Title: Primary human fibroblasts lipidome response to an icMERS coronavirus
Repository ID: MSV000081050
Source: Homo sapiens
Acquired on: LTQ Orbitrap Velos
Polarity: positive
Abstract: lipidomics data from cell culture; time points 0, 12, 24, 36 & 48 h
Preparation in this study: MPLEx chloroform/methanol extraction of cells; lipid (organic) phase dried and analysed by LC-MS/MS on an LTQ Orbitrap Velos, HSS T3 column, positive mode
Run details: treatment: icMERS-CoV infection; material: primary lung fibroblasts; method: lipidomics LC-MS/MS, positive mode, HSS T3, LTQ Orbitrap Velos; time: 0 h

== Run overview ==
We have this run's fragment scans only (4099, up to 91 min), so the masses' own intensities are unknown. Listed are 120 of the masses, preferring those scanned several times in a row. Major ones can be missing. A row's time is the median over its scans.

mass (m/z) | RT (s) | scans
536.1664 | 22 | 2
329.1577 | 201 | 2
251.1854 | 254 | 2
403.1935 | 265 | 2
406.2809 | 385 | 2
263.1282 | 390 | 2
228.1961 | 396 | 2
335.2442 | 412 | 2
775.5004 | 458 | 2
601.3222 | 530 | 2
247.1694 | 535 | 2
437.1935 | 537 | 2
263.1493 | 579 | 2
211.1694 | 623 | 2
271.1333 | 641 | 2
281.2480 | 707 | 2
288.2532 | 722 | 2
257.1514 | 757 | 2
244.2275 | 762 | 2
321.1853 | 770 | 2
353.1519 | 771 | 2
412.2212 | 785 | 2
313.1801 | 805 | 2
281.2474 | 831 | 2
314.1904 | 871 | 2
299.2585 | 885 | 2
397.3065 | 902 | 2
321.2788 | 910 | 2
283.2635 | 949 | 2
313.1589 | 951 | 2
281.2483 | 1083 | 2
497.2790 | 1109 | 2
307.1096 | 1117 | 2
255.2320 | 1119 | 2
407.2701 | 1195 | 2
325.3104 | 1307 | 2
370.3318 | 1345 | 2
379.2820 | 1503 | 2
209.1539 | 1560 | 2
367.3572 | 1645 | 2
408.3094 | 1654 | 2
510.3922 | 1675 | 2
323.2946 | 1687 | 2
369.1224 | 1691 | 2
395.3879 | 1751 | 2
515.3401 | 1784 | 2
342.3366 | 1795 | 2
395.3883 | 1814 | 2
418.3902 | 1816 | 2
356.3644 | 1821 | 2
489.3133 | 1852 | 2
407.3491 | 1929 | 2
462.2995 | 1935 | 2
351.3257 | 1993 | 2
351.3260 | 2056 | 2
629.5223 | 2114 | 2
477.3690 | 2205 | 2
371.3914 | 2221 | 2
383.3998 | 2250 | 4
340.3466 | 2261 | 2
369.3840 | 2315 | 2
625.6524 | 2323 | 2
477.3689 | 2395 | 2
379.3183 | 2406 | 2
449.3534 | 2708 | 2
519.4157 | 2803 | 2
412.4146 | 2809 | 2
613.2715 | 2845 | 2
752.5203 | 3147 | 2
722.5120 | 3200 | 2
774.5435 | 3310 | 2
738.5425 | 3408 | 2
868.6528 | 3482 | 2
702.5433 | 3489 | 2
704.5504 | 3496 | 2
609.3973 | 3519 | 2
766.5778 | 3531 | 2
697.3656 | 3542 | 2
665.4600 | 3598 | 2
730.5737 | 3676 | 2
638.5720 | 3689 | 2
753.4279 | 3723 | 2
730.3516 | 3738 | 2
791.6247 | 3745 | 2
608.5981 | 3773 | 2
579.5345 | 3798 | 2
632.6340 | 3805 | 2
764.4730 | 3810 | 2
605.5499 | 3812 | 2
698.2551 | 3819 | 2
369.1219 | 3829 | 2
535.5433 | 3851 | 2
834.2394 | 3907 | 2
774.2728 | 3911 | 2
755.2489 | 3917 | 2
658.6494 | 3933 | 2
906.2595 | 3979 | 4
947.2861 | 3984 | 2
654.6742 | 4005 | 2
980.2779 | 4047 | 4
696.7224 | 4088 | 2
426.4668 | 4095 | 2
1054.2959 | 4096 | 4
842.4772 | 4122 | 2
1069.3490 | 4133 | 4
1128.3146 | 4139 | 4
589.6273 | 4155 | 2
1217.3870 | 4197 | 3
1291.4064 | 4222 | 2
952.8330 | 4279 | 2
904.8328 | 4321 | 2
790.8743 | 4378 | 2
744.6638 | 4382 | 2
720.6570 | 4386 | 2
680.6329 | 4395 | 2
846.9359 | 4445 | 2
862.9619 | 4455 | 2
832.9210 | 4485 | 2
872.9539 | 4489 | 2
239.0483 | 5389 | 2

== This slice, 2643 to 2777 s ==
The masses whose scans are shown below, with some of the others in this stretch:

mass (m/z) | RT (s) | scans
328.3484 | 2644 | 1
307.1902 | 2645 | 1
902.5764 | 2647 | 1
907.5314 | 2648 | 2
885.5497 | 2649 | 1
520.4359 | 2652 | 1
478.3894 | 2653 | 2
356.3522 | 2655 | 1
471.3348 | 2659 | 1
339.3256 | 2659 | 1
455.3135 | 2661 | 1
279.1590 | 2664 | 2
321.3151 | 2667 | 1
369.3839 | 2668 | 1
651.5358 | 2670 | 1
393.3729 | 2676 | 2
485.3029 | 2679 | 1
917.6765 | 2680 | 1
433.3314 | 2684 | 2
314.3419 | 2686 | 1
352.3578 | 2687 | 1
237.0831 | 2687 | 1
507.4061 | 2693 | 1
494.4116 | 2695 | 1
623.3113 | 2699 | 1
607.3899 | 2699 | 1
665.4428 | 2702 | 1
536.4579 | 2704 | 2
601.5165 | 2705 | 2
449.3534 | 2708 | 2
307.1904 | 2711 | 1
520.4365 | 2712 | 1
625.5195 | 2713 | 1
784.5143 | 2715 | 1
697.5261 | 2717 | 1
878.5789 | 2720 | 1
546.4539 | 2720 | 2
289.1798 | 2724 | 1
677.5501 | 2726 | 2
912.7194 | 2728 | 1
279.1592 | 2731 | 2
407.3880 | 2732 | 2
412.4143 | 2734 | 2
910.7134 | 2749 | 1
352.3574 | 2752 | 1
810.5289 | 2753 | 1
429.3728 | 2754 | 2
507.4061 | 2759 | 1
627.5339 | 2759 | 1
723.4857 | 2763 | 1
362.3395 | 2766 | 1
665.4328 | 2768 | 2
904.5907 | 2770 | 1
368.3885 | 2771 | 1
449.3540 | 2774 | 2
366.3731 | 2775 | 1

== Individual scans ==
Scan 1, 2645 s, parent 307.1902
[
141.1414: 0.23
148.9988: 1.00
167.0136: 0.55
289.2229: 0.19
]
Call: The ion is C18H27O4+. This scan alone may not settle the call. Some main peaks are unassigned, so the spectrum may be mixed.

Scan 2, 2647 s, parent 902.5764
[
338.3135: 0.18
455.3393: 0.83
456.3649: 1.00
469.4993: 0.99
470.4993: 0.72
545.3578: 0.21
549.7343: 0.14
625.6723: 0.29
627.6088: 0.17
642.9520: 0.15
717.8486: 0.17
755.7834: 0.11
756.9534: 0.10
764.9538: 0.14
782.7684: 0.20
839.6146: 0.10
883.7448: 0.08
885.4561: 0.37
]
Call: Ion formula probably C47H85NO13P+.
Peak formulas, by exact mass: m/z 627.6088 C43H79O2+ | m/z 545.3578 C29H54O7P+ | m/z 469.4993 C31H65O2+ | m/z 456.3649 C33H46N+

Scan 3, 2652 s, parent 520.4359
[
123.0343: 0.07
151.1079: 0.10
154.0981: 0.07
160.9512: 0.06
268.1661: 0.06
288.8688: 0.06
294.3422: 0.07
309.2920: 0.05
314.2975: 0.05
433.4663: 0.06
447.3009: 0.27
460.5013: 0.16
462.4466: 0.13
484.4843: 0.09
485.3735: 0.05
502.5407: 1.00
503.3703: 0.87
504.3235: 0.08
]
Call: Ion formula probably C32H58NO4+. This scan alone may not settle the call. Some main peaks are unassigned, so the spectrum may be mixed.

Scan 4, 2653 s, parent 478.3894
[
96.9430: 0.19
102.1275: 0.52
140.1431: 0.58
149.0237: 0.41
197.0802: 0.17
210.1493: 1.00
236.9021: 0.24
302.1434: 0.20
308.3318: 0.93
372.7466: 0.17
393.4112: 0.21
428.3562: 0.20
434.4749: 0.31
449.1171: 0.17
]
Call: The ion is C29H52NO4+.
Peak formulas, by exact mass: m/z 308.3318 C21H42N+ | m/z 210.1493 C12H20NO2+ | m/z 197.0802 C10H13O4+ | m/z 149.0237 C8H5O3+

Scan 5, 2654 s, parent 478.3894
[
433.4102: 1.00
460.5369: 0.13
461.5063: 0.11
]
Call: The ion is C29H52NO4+. This scan alone may not settle the call. Some main peaks are unassigned, so the spectrum may be mixed.

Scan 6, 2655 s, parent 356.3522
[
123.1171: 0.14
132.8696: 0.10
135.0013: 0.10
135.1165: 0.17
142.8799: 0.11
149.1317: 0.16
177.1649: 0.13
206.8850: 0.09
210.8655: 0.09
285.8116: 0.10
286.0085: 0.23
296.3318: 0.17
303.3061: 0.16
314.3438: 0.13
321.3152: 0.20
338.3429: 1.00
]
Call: The ion is C22H46NO2+.
Peak formulas, by exact mass: m/z 338.3429 C22H44NO+ (loss of H2O) | m/z 321.3152 C22H41O+ (loss of H2O + NH3) | m/z 303.3061 C22H39+ (loss of 2 H2O + NH3) | m/z 296.3318 C20H42N+ (loss of C2H4O2) | m/z 149.1317 C11H17+ | m/z 135.1165 C10H15+ | m/z 123.1171 C9H15+

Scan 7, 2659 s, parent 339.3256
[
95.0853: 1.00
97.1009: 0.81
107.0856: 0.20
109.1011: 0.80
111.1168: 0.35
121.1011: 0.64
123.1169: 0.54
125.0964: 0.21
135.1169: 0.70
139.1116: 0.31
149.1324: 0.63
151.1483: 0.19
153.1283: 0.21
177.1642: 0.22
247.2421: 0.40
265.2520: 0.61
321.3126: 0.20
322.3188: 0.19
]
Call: The ion is C22H43O2+.
Peak formulas, by exact mass: m/z 265.2520 C18H33O+ (loss of C4H10O) | m/z 177.1642 C13H21+ | m/z 153.1283 C10H17O+ | m/z 151.1483 C11H19+ | m/z 149.1324 C11H17+ | m/z 139.1116 C9H15O+ | m/z 135.1169 C10H15+ | m/z 125.0964 C8H13O+ | m/z 123.1169 C9H15+ | m/z 121.1011 C9H13+ | m/z 111.1168 C8H15+ | m/z 109.1011 C8H13+ | m/z 107.0856 C8H11+ | m/z 97.1009 C7H13+ | m/z 95.0853 C7H11+

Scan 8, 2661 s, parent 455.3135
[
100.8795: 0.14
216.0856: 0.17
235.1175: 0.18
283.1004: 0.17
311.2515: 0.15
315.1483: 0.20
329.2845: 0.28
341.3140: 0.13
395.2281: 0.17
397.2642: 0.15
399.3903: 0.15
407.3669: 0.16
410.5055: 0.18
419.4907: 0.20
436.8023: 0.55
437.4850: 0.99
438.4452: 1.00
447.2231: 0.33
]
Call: Ion formula probably C27H44NaO4+. This scan alone may not settle the call. Some main peaks are unassigned, so the spectrum may be mixed.

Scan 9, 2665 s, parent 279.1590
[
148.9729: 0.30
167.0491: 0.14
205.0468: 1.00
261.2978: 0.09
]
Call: The ion is C16H23O4+. This scan alone may not settle the call. Some main peaks are unassigned, so the spectrum may be mixed.

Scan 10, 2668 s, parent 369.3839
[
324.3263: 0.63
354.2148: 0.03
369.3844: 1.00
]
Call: Likely formula C23H48N2O ([M+H]+, ion C23H49N2O+).
Peak formulas, by exact mass: m/z 369.3844 precursor | m/z 324.3263 C21H42NO+ (loss of C2H7N)
Ranked candidates for C23H48N2O [M+H]+: 0.41 Stearamidopropyl dimethylamine, CCCCCCCCCCCCCCCCCC(=O)NCCCN(C)C | 0.27 N-[3-(dimethylamino)propyl]-16-methylheptadecanamide, CC(C)CCCCCCCCCCCCCCC(=O)NCCCN(C)C | 0.08 N-[1-(dimethylamino)propan-2-yl]octadecanamide, CCCCCCCCCCCCCCCCCC(=O)NC(C)CN(C)C | 0.24 none of these

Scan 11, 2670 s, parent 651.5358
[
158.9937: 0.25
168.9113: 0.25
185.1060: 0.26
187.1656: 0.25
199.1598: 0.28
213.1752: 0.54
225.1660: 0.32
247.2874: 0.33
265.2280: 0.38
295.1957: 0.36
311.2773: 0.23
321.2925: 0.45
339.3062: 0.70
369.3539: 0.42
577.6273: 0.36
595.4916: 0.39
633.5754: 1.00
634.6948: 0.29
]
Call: The ion is C43H71O4+. This scan alone may not settle the call. Some main peaks are unassigned, so the spectrum may be mixed.

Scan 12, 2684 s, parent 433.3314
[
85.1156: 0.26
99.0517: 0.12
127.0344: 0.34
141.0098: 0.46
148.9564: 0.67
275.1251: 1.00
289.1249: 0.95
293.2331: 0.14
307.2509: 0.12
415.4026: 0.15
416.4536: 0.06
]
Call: Ion formula probably C27H45O4+. This scan alone may not settle the call. Some main peaks are unassigned, so the spectrum may be mixed.

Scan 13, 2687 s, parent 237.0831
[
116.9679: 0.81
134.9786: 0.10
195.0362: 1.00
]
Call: Likely inorganic or metal-containing ion.

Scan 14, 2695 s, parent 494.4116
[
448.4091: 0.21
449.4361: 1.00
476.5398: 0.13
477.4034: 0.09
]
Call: Formula candidates: C30H57NO2P+, score 0.13. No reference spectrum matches.

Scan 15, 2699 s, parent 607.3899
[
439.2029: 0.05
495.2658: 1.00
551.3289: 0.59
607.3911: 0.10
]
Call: Ion formula probably C38H56O4P+.
Peak formulas, by exact mass: m/z 607.3911 precursor | m/z 551.3289 C34H48O4P+ (loss of C4H8) | m/z 495.2658 C30H40O4P+ | m/z 439.2029 C26H32O4P+
Ranked candidates for C38H55O4P [M+H]+: 0.14 CC(C)(C)c1ccc(OP(=O)(Oc2ccc(C(C)(C)C)cc2C(C)(C)C)Oc2ccc(C(C)(C)C)cc2C(C)(C)C)cc1 (in silico) | 0.86 none of these

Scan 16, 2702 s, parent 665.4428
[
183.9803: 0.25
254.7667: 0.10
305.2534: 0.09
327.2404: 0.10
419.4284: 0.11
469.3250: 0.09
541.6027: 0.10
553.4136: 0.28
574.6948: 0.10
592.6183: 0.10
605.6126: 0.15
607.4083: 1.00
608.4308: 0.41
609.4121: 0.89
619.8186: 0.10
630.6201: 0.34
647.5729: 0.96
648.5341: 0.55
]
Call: Ion formula probably C39H58FN4O4+. This scan alone may not settle the call.

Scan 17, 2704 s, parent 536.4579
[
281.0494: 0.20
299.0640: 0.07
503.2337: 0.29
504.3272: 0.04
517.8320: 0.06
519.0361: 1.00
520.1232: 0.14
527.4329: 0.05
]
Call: Likely siloxane background ion. This scan alone may not settle the call.

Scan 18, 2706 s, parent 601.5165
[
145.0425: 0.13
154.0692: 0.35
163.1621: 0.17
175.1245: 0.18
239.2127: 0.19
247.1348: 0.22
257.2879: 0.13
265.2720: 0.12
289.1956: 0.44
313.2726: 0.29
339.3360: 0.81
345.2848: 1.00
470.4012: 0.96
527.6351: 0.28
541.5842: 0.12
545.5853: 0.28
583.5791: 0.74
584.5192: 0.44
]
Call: Ion formula probably C39H69O4+. This scan alone may not settle the call. Some main peaks are unassigned, so the spectrum may be mixed.

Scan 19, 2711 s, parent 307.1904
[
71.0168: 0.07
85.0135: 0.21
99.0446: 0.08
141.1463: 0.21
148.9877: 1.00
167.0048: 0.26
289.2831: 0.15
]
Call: The ion is C18H27O4+. This scan alone may not settle the call. Some main peaks are unassigned, so the spectrum may be mixed.

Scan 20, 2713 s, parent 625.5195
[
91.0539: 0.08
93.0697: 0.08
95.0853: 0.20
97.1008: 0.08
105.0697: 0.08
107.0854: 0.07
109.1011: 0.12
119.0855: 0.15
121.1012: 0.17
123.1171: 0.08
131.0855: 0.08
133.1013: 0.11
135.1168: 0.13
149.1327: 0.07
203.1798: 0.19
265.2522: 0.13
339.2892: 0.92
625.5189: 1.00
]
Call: Likely formula C41H70O5 ([M+H-H2O]+, ion C41H69O4+). Likely class: Glycerolipids.
Peak formulas, by exact mass: m/z 625.5189 precursor | m/z 339.2892 C21H39O3+ | m/z 265.2522 C18H33O+ | m/z 203.1798 C15H23+ | m/z 149.1327 C11H17+ | m/z 135.1168 C10H15+ | m/z 133.1013 C10H13+ | m/z 131.0855 C10H11+ | m/z 123.1171 C9H15+ | m/z 121.1012 C9H13+ | m/z 119.0855 C9H11+ | m/z 109.1011 C8H13+ | m/z 107.0854 C8H11+ | m/z 105.0697 C8H9+ | m/z 97.1008 C7H13+ | m/z 95.0853 C7H11+ | m/z 93.0697 C7H9+ | m/z 91.0539 C7H7+

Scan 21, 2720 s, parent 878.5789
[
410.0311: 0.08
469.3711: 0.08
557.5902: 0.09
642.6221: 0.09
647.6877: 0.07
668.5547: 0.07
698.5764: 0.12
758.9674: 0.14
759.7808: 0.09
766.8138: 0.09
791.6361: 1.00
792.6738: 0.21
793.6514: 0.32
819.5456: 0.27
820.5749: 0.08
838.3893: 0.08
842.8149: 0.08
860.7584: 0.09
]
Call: Ion formula probably C45H85NO13P+. This ion alone may not settle the call. Some main peaks are unassigned, so the spectrum may be mixed.

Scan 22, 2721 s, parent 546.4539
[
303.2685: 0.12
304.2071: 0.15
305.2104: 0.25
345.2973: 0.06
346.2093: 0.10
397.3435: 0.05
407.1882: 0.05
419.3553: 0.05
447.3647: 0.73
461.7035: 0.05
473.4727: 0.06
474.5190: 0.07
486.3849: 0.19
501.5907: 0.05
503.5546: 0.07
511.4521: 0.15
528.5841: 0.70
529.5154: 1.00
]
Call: Ion formula probably C34H60NO4+. This scan alone may not settle the call. Some main peaks are unassigned, so the spectrum may be mixed.

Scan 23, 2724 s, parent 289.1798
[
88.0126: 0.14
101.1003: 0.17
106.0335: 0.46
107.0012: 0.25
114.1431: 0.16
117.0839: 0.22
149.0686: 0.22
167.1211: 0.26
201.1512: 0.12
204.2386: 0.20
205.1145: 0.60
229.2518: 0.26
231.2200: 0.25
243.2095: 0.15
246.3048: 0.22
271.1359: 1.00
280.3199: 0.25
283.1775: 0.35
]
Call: Ion formula probably C18H25O3+. This ion alone may not settle the call. Some main peaks are unassigned, so the spectrum may be mixed.

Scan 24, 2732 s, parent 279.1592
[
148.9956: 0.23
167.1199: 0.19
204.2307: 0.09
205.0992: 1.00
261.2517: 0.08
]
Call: The ion is C16H23O4+. This scan alone may not settle the call.

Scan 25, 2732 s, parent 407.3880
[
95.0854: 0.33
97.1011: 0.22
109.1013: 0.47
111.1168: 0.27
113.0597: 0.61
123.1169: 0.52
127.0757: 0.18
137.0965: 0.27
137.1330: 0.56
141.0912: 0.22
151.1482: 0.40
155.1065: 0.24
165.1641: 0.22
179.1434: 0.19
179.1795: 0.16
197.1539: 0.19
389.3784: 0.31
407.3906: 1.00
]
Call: The ion is C27H51O2+.
Peak formulas, by exact mass: m/z 407.3906 precursor | m/z 389.3784 C27H49O+ (loss of H2O) | m/z 197.1539 C12H21O2+ | m/z 179.1795 C13H23+ | m/z 179.1434 C12H19O+ | m/z 165.1641 C12H21+ | m/z 155.1065 C9H15O2+ | m/z 151.1482 C11H19+ | m/z 141.0912 C8H13O2+ | m/z 137.1330 C10H17+ | m/z 137.0965 C9H13O+ | m/z 127.0757 C7H11O2+ | m/z 123.1169 C9H15+ | m/z 113.0597 C6H9O2+ | m/z 111.1168 C8H15+ | m/z 109.1013 C8H13+ | m/z 97.1011 C7H13+ | m/z 95.0854 C7H11+

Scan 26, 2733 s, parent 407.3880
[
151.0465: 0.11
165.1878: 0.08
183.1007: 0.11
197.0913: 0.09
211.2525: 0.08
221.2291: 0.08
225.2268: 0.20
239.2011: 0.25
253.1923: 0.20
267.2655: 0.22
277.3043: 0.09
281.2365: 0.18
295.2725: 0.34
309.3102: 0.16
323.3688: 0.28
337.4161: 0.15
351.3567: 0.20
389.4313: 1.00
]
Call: The ion is C27H51O2+. This scan alone may not settle the call. Some main peaks are unassigned, so the spectrum may be mixed.

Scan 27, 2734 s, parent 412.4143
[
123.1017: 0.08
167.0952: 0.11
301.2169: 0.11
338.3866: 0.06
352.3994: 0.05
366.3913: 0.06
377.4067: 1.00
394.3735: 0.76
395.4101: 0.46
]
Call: Ion formula probably C26H54NO2+. Some main peaks are unassigned, so the spectrum may be mixed.

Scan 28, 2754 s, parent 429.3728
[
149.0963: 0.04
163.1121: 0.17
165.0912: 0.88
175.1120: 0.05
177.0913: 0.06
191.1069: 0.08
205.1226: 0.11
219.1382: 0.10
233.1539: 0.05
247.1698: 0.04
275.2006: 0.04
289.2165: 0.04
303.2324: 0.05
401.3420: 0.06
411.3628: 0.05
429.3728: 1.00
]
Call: The ion is C29H49O2+.
Peak formulas, by exact mass: m/z 429.3728 precursor | m/z 411.3628 C29H47O+ (loss of H2O) | m/z 401.3420 C27H45O2+ (loss of C2H4) | m/z 303.2324 C20H31O2+ | m/z 289.2165 C19H29O2+ | m/z 275.2006 C18H27O2+ | m/z 247.1698 C16H23O2+ | m/z 233.1539 C15H21O2+ | m/z 219.1382 C14H19O2+ | m/z 205.1226 C13H17O2+ | m/z 191.1069 C12H15O2+ | m/z 177.0913 C11H13O2+ | m/z 175.1120 C12H15O+ | m/z 165.0912 C10H13O2+ | m/z 163.1121 C11H15O+ | m/z 149.0963 C10H13O+

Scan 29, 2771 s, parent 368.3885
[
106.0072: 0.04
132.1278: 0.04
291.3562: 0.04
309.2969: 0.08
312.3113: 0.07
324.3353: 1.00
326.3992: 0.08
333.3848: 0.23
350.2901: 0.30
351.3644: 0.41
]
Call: Ion formula probably C24H50NO+. Some main peaks are unassigned, so the spectrum may be mixed.

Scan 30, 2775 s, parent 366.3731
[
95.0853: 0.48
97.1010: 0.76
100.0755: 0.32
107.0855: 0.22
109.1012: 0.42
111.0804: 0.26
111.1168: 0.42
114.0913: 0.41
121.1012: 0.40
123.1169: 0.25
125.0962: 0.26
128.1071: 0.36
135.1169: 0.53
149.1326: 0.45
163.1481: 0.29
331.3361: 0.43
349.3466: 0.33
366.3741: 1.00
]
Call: Tentatively the lipid FA 24:1 amide (C24H47NO, [M+H]+).
Peak formulas, by exact mass: m/z 366.3741 precursor | m/z 349.3466 C24H45O+ (loss of NH3) | m/z 331.3361 C24H43+ (loss of H2O + NH3) | m/z 163.1481 C12H19+ | m/z 149.1326 C11H17+ | m/z 135.1169 C10H15+ | m/z 128.1071 C7H14NO+ | m/z 125.0962 C8H13O+ | m/z 123.1169 C9H15+ | m/z 121.1012 C9H13+ | m/z 114.0913 C6H12NO+ | m/z 111.1168 C8H15+ | m/z 111.0804 C7H11O+ | m/z 109.1012 C8H13+ | m/z 107.0855 C8H11+ | m/z 100.0755 C5H10NO+ | m/z 97.1010 C7H13+ | m/z 95.0853 C7H11+

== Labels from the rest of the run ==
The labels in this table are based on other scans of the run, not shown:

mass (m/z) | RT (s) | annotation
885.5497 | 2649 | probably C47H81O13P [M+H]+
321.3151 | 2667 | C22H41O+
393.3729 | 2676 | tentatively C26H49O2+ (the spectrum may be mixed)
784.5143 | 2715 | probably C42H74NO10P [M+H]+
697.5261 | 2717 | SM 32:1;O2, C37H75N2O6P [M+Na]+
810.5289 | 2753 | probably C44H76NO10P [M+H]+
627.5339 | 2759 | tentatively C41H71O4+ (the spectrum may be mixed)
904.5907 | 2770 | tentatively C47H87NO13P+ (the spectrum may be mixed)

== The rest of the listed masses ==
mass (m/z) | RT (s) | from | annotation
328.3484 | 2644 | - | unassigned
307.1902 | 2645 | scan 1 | probably C18H27O4+ (the spectrum may be mixed)
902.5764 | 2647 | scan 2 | tentatively C47H85NO13P+
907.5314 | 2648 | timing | probably [M+Na]+ of the molecule that gives 885.5497 (C47H81O13P)
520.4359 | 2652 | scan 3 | tentatively C32H58NO4+ (the spectrum may be mixed)
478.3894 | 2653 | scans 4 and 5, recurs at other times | C29H52NO4+ (perhaps background, or a peak's tail)
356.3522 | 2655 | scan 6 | C22H46NO2+
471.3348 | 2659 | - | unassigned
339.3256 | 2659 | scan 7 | C22H43O2+
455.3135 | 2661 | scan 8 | tentatively C27H44NaO4+ (the spectrum may be mixed)
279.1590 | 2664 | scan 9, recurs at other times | probably C16H23O4+ (the spectrum may be mixed) (perhaps background, or a peak's tail)
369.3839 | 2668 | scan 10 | probably C23H48N2O [M+H]+
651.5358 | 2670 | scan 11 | probably C43H71O4+ (the spectrum may be mixed)
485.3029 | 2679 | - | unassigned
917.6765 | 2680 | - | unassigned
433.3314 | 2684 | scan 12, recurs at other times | tentatively C27H45O4+ (the spectrum may be mixed) (perhaps background, or a peak's tail)
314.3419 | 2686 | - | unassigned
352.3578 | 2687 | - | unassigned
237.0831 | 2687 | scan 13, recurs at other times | probably an inorganic or metal-containing ion (perhaps background, or a peak's tail)
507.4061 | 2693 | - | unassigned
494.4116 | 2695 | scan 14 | unassigned
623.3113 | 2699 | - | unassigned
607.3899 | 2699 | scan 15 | tentatively C38H56O4P+
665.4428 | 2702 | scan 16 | tentatively C39H58FN4O4+
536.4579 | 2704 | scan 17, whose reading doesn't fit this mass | unassigned
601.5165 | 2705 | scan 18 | tentatively C39H69O4+ (the spectrum may be mixed)
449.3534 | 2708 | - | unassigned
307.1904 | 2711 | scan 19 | probably C18H27O4+ (the spectrum may be mixed)
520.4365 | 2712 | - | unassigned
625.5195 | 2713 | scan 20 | probably C41H70O5 [M+H-H2O]+
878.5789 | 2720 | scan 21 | tentatively C45H85NO13P+ (the spectrum may be mixed)
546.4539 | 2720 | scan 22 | tentatively C34H60NO4+ (the spectrum may be mixed)
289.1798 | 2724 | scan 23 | tentatively C18H25O3+ (the spectrum may be mixed)
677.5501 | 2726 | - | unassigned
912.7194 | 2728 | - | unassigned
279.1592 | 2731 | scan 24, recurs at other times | probably C16H23O4+ (perhaps background, or a peak's tail)
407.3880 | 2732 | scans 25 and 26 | C27H51O2+
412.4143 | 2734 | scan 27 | tentatively C26H54NO2+ (the spectrum may be mixed)
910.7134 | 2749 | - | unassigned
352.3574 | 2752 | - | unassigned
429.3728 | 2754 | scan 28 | C29H49O2+
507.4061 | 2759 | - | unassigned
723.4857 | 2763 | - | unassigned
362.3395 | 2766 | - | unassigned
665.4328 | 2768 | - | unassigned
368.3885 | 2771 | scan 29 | tentatively C24H50NO+ (the spectrum may be mixed)
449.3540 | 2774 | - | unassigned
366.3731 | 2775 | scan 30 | tentatively FA 24:1 amide, C24H47NO [M+H]+, usually a lab contaminant

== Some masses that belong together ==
- At 2649 s, 2 masses probably come from one molecule, C47H81O13P: 885.5497 [M+H]+ and 907.5314 [M+Na]+.